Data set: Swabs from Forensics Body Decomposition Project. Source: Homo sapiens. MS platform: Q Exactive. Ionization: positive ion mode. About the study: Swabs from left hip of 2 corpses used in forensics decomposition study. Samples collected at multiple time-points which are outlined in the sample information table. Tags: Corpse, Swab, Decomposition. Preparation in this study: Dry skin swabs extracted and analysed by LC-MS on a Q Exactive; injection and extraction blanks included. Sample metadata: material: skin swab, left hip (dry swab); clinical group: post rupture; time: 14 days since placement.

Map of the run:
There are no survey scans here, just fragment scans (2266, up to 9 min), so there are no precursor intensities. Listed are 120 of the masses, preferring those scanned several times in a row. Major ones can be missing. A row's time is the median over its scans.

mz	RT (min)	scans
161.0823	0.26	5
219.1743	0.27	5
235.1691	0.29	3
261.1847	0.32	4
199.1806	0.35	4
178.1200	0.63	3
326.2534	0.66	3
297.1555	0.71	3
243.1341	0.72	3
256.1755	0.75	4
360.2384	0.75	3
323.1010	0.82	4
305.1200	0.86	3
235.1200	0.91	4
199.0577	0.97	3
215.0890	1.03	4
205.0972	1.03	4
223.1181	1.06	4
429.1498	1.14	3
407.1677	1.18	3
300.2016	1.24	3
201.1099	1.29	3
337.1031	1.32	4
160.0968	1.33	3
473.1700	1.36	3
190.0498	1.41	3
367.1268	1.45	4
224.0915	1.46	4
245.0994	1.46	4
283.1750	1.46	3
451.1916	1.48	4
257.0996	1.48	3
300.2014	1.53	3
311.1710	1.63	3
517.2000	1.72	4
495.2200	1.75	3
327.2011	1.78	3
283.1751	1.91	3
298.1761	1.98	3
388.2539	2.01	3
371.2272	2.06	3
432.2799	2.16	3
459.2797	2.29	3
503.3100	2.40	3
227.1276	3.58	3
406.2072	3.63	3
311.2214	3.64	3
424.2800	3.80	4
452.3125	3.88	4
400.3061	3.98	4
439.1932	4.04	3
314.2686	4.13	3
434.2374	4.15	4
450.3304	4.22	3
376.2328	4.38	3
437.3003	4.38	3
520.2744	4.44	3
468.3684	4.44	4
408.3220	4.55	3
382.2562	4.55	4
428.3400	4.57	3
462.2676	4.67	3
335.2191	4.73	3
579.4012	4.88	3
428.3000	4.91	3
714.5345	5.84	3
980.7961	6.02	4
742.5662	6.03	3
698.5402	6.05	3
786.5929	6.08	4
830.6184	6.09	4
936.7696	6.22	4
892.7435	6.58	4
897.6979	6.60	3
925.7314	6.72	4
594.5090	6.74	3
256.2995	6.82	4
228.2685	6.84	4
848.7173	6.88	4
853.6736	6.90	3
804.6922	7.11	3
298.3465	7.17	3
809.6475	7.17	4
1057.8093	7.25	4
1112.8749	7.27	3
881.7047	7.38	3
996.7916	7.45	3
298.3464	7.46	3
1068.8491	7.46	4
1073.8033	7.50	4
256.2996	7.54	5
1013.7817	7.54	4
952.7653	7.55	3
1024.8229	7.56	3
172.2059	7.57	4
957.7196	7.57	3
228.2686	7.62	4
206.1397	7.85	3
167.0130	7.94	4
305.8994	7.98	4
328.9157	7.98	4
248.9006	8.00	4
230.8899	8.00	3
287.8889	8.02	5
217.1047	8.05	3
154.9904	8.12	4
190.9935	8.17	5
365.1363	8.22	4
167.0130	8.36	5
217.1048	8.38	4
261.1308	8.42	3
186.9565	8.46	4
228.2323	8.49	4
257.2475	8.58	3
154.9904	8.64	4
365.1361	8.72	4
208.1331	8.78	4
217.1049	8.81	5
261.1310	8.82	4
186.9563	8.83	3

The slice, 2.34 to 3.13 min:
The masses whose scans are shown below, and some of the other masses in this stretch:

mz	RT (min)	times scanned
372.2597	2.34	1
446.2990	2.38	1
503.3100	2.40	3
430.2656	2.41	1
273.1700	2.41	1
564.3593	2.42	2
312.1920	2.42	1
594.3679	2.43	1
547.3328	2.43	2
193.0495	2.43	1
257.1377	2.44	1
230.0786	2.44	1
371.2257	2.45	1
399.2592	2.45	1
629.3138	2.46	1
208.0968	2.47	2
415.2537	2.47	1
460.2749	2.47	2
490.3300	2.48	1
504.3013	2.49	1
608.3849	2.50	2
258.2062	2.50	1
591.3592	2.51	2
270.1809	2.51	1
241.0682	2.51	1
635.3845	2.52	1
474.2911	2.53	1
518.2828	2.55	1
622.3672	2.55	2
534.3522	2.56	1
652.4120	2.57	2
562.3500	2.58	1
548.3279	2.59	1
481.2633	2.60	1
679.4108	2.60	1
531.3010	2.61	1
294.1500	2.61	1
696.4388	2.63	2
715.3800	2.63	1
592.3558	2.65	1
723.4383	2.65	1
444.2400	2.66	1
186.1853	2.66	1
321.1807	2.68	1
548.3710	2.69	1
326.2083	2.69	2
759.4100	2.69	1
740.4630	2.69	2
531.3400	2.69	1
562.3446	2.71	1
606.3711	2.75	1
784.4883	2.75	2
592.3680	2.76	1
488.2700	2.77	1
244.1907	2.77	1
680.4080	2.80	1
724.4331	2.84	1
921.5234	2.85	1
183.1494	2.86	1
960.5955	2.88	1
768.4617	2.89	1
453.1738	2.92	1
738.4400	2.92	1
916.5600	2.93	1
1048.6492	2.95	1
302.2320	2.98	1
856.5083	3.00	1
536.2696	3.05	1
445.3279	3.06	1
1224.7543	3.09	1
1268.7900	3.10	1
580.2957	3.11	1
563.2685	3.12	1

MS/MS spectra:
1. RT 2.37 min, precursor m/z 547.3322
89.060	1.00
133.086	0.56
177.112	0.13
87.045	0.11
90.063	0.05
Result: Fragments: 177.112 C8H17O4+, 89.060 C4H9O2+. [M+H]+ of C24H50O13, probably dodecaethylene glycol, OCCOCCOCCOCCOCCOCCOCCOCCOCCOCCOCCOCCO. Class: Organooxygen compounds.
Ranked candidates for C24H50O13 [M+H]+:
dodecaethylene glycol, OCCOCCOCCOCCOCCOCCOCCOCCOCCOCCOCCOCCO (84%)
not listed (16%)

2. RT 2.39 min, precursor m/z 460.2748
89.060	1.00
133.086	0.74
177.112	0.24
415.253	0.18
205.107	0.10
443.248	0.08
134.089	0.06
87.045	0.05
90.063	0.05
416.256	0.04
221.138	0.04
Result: Peaks explained: 415.253 C18H39O10+, 205.107 C9H17O5+, 177.112 C8H17O4+, 89.060 C4H9O2+. Ion C19H42NO11+, likely [M+NH4]+ of C19H38O11; structure open. Class: Carboxylic acids and derivatives.
Ranked candidates for C19H38O11 [M+NH4]+:
O=COCCOCCOCCOCCOCCOCCOCCOCCOCCO (in silico) (18%)
O=C(O)CCOCCOCCOCCOCCOCCOCCOCCOCCO (12%)
not listed (70%)

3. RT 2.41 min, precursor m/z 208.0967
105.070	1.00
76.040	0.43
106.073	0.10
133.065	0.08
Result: Assigned product ions: 105.070 C8H9+, 76.040 C2H6NO2+. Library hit: Phenylpropionylglycine; C11H13NO3; [M+H]+; O=C(O)CNC(=O)CCc1ccccc1. Class: Carboxylic acids and derivatives.

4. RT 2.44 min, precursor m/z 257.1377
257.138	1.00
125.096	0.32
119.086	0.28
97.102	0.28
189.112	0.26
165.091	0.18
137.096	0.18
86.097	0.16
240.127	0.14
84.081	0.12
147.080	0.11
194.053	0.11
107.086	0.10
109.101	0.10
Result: Losses from the precursor: C5H8O4 to 125.096. Small ions: 119.086 C9H11+, 107.086 C8H11+, 97.102 C7H13+, 86.097 C5H12N+, 84.081 C5H10N+. Possible markers: 86.097 (leucine or isoleucine immonium), 84.081 (lysine or pipecolate immonium).

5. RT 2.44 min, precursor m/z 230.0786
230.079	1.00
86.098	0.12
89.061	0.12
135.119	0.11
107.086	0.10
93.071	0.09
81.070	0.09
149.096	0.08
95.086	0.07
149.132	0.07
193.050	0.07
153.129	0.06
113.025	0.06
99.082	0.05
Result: Elutes with scan 3, and the two masses fit one molecule, C11H13NO3, as [M+H]+ there and [M+Na]+ here. The ion is then C11H13NNaO3+.

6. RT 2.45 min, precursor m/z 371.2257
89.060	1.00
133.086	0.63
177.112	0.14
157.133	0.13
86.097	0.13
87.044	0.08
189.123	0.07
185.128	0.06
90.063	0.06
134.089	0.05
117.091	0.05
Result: Small ions: 89.060 C4H9O2+, 87.044 C4H7O2+, 86.097 C5H12N+. Possible markers: 89.060 (polyethylene glycol unit).

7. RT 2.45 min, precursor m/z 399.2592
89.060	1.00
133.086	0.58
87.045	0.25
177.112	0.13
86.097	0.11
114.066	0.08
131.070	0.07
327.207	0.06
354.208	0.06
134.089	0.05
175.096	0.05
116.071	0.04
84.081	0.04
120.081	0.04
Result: Small ions: 89.060 C4H9O2+, 87.045 C4H7O2+, 86.097 C5H12N+. Possible markers: 89.060 (polyethylene glycol unit). Tentative formulas, best first: C19H35N4O5+, score 0.11.

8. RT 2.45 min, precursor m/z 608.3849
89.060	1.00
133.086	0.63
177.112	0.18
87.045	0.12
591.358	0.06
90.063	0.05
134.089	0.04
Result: Assigned ions: 177.112 C8H17O4+, 89.060 C4H9O2+. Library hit: HO-PEG13-OH; C26H54O14; [M+NH4]+; OCCOCCOCCOCCOCCOCCOCCOCCOCCOCCOCCOCCOCCO.

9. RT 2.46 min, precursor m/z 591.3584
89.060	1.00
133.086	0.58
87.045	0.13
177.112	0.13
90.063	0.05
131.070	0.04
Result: Elutes with scan 8, and together they fit one molecule, C26H54O14, as [M+NH4]+ there and [M+H]+ here. Peaks explained: 177.112 C8H17O4+, 131.070 C6H11O3+, 89.060 C4H9O2+, 87.045 C4H7O2+. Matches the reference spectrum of HO-PEG13-OH. Formula C26H54O14, ion [M+H]+, structure OCCOCCOCCOCCOCCOCCOCCOCCOCCOCCOCCOCCOCCO.

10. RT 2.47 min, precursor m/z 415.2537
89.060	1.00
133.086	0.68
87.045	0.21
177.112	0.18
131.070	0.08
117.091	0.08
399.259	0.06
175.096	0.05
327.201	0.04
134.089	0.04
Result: Tentative: Nonaethylene glycol (C18H38O10, [M+H]+), OCCOCCOCCOCCOCCOCCOCCOCCOCCO, or a close isomer. (Organic oxygen compounds / Organooxygen compounds)

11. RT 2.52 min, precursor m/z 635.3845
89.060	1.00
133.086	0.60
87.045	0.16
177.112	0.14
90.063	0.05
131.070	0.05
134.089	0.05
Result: Assigned product ions: 177.112 C8H17O4+, 89.060 C4H9O2+, 87.045 C4H7O2+. [M+H]+ of C28H58O15, probably HO-PEG14-OH, OCCOCCOCCOCCOCCOCCOCCOCCOCCOCCOCCOCCOCCOCCO. Class: Organooxygen compounds.
Ranked candidates for C28H58O15 [M+H]+:
HO-PEG14-OH, OCCOCCOCCOCCOCCOCCOCCOCCOCCOCCOCCOCCOCCOCCO (83%)
not listed (17%)

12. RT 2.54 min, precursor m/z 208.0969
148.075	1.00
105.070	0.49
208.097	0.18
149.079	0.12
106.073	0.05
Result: Assigned ions: 148.075 C9H10NO+, 105.070 C8H9+. Ion C11H14NO3+, likely [M+H]+ of C11H13NO3; structure open.
Ranked candidates for C11H13NO3 [M+H]+:
methyl 2-oxo-2-(2-phenylethylamino)acetate, COC(=O)C(=O)NCCc1ccccc1 (22%)
3-oxo-3-(2-phenylethylamino)propanoic acid, O=C(O)CC(=O)NCCc1ccccc1 (in silico) (14%)
not listed (64%)

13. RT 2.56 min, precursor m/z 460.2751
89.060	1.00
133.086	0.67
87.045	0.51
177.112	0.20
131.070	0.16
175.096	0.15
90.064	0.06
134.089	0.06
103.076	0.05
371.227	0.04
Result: Fragment formulas: 89.060 C4H9O2+, 87.045 C4H7O2+. Ion C19H42NO11+, likely [M+NH4]+ of C19H38O11; structure open.
Ranked candidates for C19H38O11 [M+NH4]+:
O=C(O)CCOCCOCCOCCOCCOCCOCCOCCOCCO (33%)
COC(=O)COCCOCCOCCOCCOCCOCCOCCOCCO (8%)
not listed (59%)

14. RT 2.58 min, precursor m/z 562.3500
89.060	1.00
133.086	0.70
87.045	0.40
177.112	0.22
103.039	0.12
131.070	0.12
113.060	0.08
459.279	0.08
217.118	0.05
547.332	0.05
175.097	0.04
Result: Small ions: 103.039 C4H7O3+, 89.060 C4H9O2+, 87.045 C4H7O2+. Possible markers: 89.060 (polyethylene glycol unit).

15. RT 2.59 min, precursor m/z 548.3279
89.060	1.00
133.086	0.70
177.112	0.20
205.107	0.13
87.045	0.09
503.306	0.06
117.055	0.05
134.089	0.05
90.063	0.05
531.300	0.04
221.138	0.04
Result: Assigned ions: 503.306 C22H47O12+, 205.107 C9H17O5+, 177.112 C8H17O4+, 117.055 C5H9O3+, 89.060 C4H9O2+, 87.045 C4H7O2+. Ion C23H50NO13+, likely [M+NH4]+ of C23H46O13; structure open. Class: Carboxylic acids and derivatives.
Ranked candidates for C23H46O13 [M+NH4]+:
O=C(O)CCOCCOCCOCCOCCOCCOCCOCCOCCOCCOCCO (20%)
COC(=O)COCCOCCOCCOCCOCCOCCOCCOCCOCCOCCO (12%)
O=COCCOCCOCCOCCOCCOCCOCCOCCOCCOCCOCCO (in silico) (11%)
not listed (57%)

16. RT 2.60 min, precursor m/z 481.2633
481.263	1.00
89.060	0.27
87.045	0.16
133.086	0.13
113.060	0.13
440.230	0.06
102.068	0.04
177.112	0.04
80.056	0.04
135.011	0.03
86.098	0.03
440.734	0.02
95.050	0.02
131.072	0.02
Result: [M+Na]+ of C20H42O11; best candidate, uncertain: decaethylene glycol, OCCOCCOCCOCCOCCOCCOCCOCCOCCOCCO. Another ion of the same compound would help confirm this.

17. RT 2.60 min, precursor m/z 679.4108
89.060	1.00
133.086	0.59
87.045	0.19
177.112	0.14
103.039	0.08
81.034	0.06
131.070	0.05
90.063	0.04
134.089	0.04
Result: Peaks explained: 177.112 C8H17O4+, 103.039 C4H7O3+, 89.060 C4H9O2+, 87.045 C4H7O2+. [M+H]+ of C30H62O16, probably HO-PEG15-OH, OCCOCCOCCOCCOCCOCCOCCOCCOCCOCCOCCOCCOCCOCCOCCO. Class: Organooxygen compounds.
Ranked candidates for C30H62O16 [M+H]+:
HO-PEG15-OH, OCCOCCOCCOCCOCCOCCOCCOCCOCCOCCOCCOCCOCCOCCOCCO (85%)
not listed (15%)

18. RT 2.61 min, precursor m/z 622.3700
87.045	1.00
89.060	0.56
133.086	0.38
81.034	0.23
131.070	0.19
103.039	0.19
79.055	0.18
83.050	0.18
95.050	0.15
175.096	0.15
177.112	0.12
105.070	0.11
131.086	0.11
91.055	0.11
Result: Small ions: 103.039 C4H7O3+, 89.060 C4H9O2+, 87.045 C4H7O2+, 81.034 C5H5O+, 79.055 C6H7+. Possible markers: 89.060 (polyethylene glycol unit). Tentative formulas, best first: C30H57NO10P+, score 0.22.

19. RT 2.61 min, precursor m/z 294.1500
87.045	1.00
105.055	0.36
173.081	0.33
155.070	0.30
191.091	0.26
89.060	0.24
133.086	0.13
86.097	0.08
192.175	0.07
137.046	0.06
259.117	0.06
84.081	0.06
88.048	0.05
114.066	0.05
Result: Small ions: 105.055 C4H9O3+, 89.060 C4H9O2+, 87.045 C4H7O2+, 86.097 C5H12N+, 84.081 C5H10N+. Possible markers: 89.060 (polyethylene glycol unit).

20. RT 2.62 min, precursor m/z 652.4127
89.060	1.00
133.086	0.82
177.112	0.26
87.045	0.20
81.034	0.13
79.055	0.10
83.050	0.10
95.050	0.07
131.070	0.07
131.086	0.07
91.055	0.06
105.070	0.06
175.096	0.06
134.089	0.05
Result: Appears at about the same time as scan 11, and together they fit one molecule, C28H58O15, as [M+H]+ there and [M+NH4]+ here. Peaks explained: 177.112 C8H17O4+, 89.060 C4H9O2+, 87.045 C4H7O2+. [M+NH4]+ of C28H58O15, probably HO-PEG14-OH, OCCOCCOCCOCCOCCOCCOCCOCCOCCOCCOCCOCCOCCOCCO. Class: Organooxygen compounds.
Ranked candidates for C28H58O15 [M+NH4]+:
HO-PEG14-OH, OCCOCCOCCOCCOCCOCCOCCOCCOCCOCCOCCOCCOCCOCCO (80%)
not listed (20%)

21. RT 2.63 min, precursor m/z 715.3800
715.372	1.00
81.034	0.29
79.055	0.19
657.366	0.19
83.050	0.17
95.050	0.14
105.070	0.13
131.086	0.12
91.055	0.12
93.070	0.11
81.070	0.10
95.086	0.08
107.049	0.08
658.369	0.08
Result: Small ions: 105.070 C8H9+, 95.050 C6H7O+, 83.050 C5H7O+, 81.034 C5H5O+, 79.055 C6H7+.

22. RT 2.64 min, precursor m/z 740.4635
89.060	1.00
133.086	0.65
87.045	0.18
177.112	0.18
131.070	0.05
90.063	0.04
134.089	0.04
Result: Fragment formulas: 89.060 C4H9O2+, 87.045 C4H7O2+. [M+NH4]+ of C32H66O17, probably HO-PEG16-OH, OCCOCCOCCOCCOCCOCCOCCOCCOCCOCCOCCOCCOCCOCCOCCOCCO. Class: Organooxygen compounds.
Ranked candidates for C32H66O17 [M+NH4]+:
HO-PEG16-OH, OCCOCCOCCOCCOCCOCCOCCOCCOCCOCCOCCOCCOCCOCCOCCOCCO (84%)
not listed (16%)

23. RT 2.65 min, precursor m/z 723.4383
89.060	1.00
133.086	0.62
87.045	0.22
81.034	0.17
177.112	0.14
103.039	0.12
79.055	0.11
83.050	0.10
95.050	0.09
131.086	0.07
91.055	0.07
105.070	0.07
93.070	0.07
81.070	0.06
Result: Appears at about the same time as scan 22, and the two masses fit one molecule, C32H66O17, as [M+NH4]+ there and [M+H]+ here. [M+H]+ of C32H66O17, probably HO-PEG16-OH, OCCOCCOCCOCCOCCOCCOCCOCCOCCOCCOCCOCCOCCOCCOCCOCCO. Class: Organooxygen compounds. This scan alone may not settle the call.
Ranked candidates for C32H66O17 [M+H]+:
HO-PEG16-OH, OCCOCCOCCOCCOCCOCCOCCOCCOCCOCCOCCOCCOCCOCCOCCOCCO (85%)
not listed (15%)

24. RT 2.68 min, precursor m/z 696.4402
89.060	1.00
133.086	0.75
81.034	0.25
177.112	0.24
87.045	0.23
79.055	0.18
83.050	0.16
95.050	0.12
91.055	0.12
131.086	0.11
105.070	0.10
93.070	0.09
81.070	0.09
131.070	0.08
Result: Comes out with scan 17, and together they fit one molecule, C30H62O16, as [M+H]+ there and [M+NH4]+ here. Assigned ions: 177.112 C8H17O4+, 89.060 C4H9O2+, 87.045 C4H7O2+, 83.050 C5H7O+, 81.034 C5H5O+, 79.055 C6H7+. [M+NH4]+ of C30H62O16; best candidate, uncertain: HO-PEG15-OH, OCCOCCOCCOCCOCCOCCOCCOCCOCCOCCOCCOCCOCCOCCOCCO.
Ranked candidates for C30H62O16 [M+NH4]+:
HO-PEG15-OH, OCCOCCOCCOCCOCCOCCOCCOCCOCCOCCOCCOCCOCCOCCOCCO (57%)
not listed (43%)

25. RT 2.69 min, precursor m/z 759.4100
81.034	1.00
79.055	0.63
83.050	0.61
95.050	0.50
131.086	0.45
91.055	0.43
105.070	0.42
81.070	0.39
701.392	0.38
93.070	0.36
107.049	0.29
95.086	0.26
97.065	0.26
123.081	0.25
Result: Small ions: 131.086 C10H11+, 95.050 C6H7O+, 83.050 C5H7O+, 81.034 C5H5O+, 79.055 C6H7+. Tentative formulas, best first: C45H59O10+, score 0.40.

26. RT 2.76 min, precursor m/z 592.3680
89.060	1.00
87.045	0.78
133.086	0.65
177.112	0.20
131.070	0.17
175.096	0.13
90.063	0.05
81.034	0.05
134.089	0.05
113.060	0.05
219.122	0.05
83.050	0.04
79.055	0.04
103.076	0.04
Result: Small ions: 89.060 C4H9O2+, 87.045 C4H7O2+, 81.034 C5H5O+. Possible markers: 89.060 (polyethylene glycol unit). Tentative formulas, best first: C29H54NO11+, score 0.41.

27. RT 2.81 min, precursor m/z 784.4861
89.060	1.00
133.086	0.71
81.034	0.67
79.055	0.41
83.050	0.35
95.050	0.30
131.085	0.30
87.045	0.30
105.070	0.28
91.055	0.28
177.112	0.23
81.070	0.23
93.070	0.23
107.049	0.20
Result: [M+NH4]+ of C34H70O18; best candidate, uncertain: HO-PEG17-OH, OCCOCCOCCOCCOCCOCCOCCOCCOCCOCCOCCOCCOCCOCCOCCOCCOCCO. This scan alone may not settle the call.
Ranked candidates for C34H70O18 [M+NH4]+:
HO-PEG17-OH, OCCOCCOCCOCCOCCOCCOCCOCCOCCOCCOCCOCCOCCOCCOCCOCCOCCO (61%)
not listed (39%)

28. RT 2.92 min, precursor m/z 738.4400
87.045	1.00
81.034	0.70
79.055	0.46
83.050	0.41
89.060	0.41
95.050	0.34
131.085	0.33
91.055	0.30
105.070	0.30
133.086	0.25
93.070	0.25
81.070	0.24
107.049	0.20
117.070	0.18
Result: Small ions: 89.060 C4H9O2+, 87.045 C4H7O2+, 83.050 C5H7O+, 81.034 C5H5O+, 79.055 C6H7+. Possible markers: 89.060 (polyethylene glycol unit). Tentative formulas, best first: C39H64NO12+, score 0.26.

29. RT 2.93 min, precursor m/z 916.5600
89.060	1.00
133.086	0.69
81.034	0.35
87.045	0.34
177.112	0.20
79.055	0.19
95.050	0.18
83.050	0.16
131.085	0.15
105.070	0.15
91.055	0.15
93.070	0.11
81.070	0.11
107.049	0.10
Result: Small ions: 95.050 C6H7O+, 89.060 C4H9O2+, 87.045 C4H7O2+, 81.034 C5H5O+, 79.055 C6H7+. Possible markers: 89.060 (polyethylene glycol unit).

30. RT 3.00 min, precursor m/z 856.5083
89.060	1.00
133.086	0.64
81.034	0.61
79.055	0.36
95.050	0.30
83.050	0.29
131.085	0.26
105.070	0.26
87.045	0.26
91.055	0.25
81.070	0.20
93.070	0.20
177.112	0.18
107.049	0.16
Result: Small ions: 95.050 C6H7O+, 89.060 C4H9O2+, 83.050 C5H7O+, 81.034 C5H5O+, 79.055 C6H7+. Possible markers: 89.060 (polyethylene glycol unit).

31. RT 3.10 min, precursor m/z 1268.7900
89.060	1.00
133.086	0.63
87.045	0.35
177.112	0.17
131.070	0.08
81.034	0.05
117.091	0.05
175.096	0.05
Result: Small ions: 89.060 C4H9O2+, 87.045 C4H7O2+, 81.034 C5H5O+. Possible markers: 89.060 (polyethylene glycol unit).

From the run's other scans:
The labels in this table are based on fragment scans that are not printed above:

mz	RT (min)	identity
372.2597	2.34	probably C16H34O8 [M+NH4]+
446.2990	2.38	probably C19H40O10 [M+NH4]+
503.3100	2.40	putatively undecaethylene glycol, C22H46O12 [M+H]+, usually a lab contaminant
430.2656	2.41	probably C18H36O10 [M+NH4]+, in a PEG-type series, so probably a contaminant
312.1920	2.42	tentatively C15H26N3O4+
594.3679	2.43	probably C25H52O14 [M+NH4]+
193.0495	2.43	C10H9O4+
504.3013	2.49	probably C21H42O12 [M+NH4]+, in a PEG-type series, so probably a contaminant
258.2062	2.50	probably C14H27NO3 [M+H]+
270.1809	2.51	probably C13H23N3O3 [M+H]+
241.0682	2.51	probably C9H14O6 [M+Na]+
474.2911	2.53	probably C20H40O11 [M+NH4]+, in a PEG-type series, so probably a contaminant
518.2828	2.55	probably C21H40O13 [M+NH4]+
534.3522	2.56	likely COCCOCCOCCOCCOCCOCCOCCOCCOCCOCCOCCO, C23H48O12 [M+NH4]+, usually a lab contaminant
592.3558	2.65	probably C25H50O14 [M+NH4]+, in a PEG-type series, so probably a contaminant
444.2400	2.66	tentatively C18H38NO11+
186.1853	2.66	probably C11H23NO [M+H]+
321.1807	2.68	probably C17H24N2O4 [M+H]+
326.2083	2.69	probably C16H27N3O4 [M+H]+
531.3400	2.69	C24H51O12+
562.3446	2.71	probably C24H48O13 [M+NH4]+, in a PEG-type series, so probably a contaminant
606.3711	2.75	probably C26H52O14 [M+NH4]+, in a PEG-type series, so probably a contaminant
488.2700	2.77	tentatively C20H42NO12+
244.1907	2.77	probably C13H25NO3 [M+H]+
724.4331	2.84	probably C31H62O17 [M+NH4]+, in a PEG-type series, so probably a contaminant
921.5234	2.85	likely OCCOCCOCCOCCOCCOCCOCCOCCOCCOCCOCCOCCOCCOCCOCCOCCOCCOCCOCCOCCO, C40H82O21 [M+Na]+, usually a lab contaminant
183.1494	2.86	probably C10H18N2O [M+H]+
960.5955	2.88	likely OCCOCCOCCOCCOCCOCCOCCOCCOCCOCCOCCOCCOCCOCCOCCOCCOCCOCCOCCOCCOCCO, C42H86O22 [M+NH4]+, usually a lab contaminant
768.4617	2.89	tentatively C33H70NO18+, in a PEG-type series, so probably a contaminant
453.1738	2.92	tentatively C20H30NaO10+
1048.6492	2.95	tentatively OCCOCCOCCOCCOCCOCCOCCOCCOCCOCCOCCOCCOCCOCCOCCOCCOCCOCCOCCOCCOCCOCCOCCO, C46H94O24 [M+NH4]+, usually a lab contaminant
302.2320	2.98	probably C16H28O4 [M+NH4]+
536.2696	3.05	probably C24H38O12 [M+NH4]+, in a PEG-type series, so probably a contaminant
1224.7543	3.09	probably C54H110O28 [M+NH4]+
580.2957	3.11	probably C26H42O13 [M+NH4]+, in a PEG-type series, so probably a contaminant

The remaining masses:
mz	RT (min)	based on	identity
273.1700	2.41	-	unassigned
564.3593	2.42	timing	probably [M+NH4]+ of the molecule that gives 547.3328 (likely dodecaethylene glycol), usually a lab contaminant
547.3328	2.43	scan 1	likely dodecaethylene glycol, C24H50O13 [M+H]+, usually a lab contaminant
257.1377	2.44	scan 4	unassigned
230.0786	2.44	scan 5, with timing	probably [M+Na]+ of the molecule that gives 208.0968 (putatively Phenylpropionylglycine)
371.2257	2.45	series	probably an ethoxylated polymer, in a series 44.026 Da apart in neutral mass
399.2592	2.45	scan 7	unassigned
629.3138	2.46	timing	probably [M+K]+ of the molecule that gives 591.3592 (putatively HO-PEG13-OH), usually a lab contaminant
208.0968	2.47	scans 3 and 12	putatively Phenylpropionylglycine, C11H13NO3 [M+H]+
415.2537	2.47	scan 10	tentatively Nonaethylene glycol or an isomer, C18H38O10 [M+H]+, usually a lab contaminant
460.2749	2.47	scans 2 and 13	probably C19H38O11 [M+NH4]+, in a PEG-type series, so probably a contaminant
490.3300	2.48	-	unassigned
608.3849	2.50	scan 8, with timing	probably [M+NH4]+ of the molecule that gives 591.3592 (putatively HO-PEG13-OH), usually a lab contaminant
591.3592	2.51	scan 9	putatively HO-PEG13-OH, C26H54O14 [M+H]+, usually a lab contaminant
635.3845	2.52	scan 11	likely HO-PEG14-OH, C28H58O15 [M+H]+, usually a lab contaminant
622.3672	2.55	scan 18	unassigned
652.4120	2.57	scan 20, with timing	probably [M+NH4]+ of the molecule that gives 635.3845 (likely HO-PEG14-OH), usually a lab contaminant
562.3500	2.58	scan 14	unassigned
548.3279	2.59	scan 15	probably C23H46O13 [M+NH4]+, in a PEG-type series, so probably a contaminant
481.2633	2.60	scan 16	tentatively decaethylene glycol, C20H42O11 [M+Na]+, usually a lab contaminant
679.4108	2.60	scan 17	likely HO-PEG15-OH, C30H62O16 [M+H]+, usually a lab contaminant
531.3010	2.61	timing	probably [M+H]+ of the molecule that gives 548.3279 (C23H46O13), in a PEG-type series, so probably a contaminant
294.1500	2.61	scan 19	unassigned
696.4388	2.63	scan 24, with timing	probably [M+NH4]+ of the molecule that gives 679.4108 (likely HO-PEG15-OH), usually a lab contaminant
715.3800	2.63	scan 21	unassigned
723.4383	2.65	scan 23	likely HO-PEG16-OH, C32H66O17 [M+H]+, usually a lab contaminant
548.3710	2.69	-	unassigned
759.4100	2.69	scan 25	unassigned
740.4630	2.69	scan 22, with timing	probably [M+NH4]+ of the molecule that gives 723.4383 (likely HO-PEG16-OH), usually a lab contaminant
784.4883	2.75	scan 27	tentatively HO-PEG17-OH, C34H70O18 [M+NH4]+, usually a lab contaminant
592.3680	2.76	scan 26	unassigned
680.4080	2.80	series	probably an ethoxylated polymer, in a series 44.026 Da apart in neutral mass
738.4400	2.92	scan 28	unassigned
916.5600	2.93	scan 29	unassigned
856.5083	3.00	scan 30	unassigned
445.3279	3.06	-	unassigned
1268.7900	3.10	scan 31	unassigned
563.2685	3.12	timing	probably [M+H]+ of the molecule that gives 580.2957 (C26H42O13), in a PEG-type series, so probably a contaminant

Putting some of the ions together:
- At 2.43 min, 2 masses probably come from one molecule, likely dodecaethylene glycol (C24H50O13), usually a lab contaminant: 547.3328 [M+H]+ and 564.3593 [M+NH4]+.
- At 2.47 min, 2 masses probably come from one molecule, putatively Phenylpropionylglycine (C11H13NO3): 208.0968 [M+H]+ and 230.0786 [M+Na]+.
- At 2.51 min, 3 masses probably come from one molecule, putatively HO-PEG13-OH (C26H54O14), usually a lab contaminant: 591.3592 [M+H]+, 608.3849 [M+NH4]+ and 629.3138 [M+K]+.
- At 2.52 min, 2 masses probably come from one molecule, likely HO-PEG14-OH (C28H58O15), usually a lab contaminant: 635.3845 [M+H]+ and 652.4120 [M+NH4]+.
- At 2.59 min, 2 masses probably come from one molecule, C23H46O13, in a PEG-type series, so probably a contaminant: 548.3279 [M+NH4]+ and 531.3010 [M+H]+.
- At 2.60 min, 2 masses probably come from one molecule, likely HO-PEG15-OH (C30H62O16), usually a lab contaminant: 679.4108 [M+H]+ and 696.4388 [M+NH4]+.
- At 2.65 min, 2 masses probably come from one molecule, likely HO-PEG16-OH (C32H66O17), usually a lab contaminant: 723.4383 [M+H]+ and 740.4630 [M+NH4]+.
- At 3.11 min, 2 masses probably come from one molecule, C26H42O13, in a PEG-type series, so probably a contaminant: 580.2957 [M+NH4]+ and 563.2685 [M+H]+.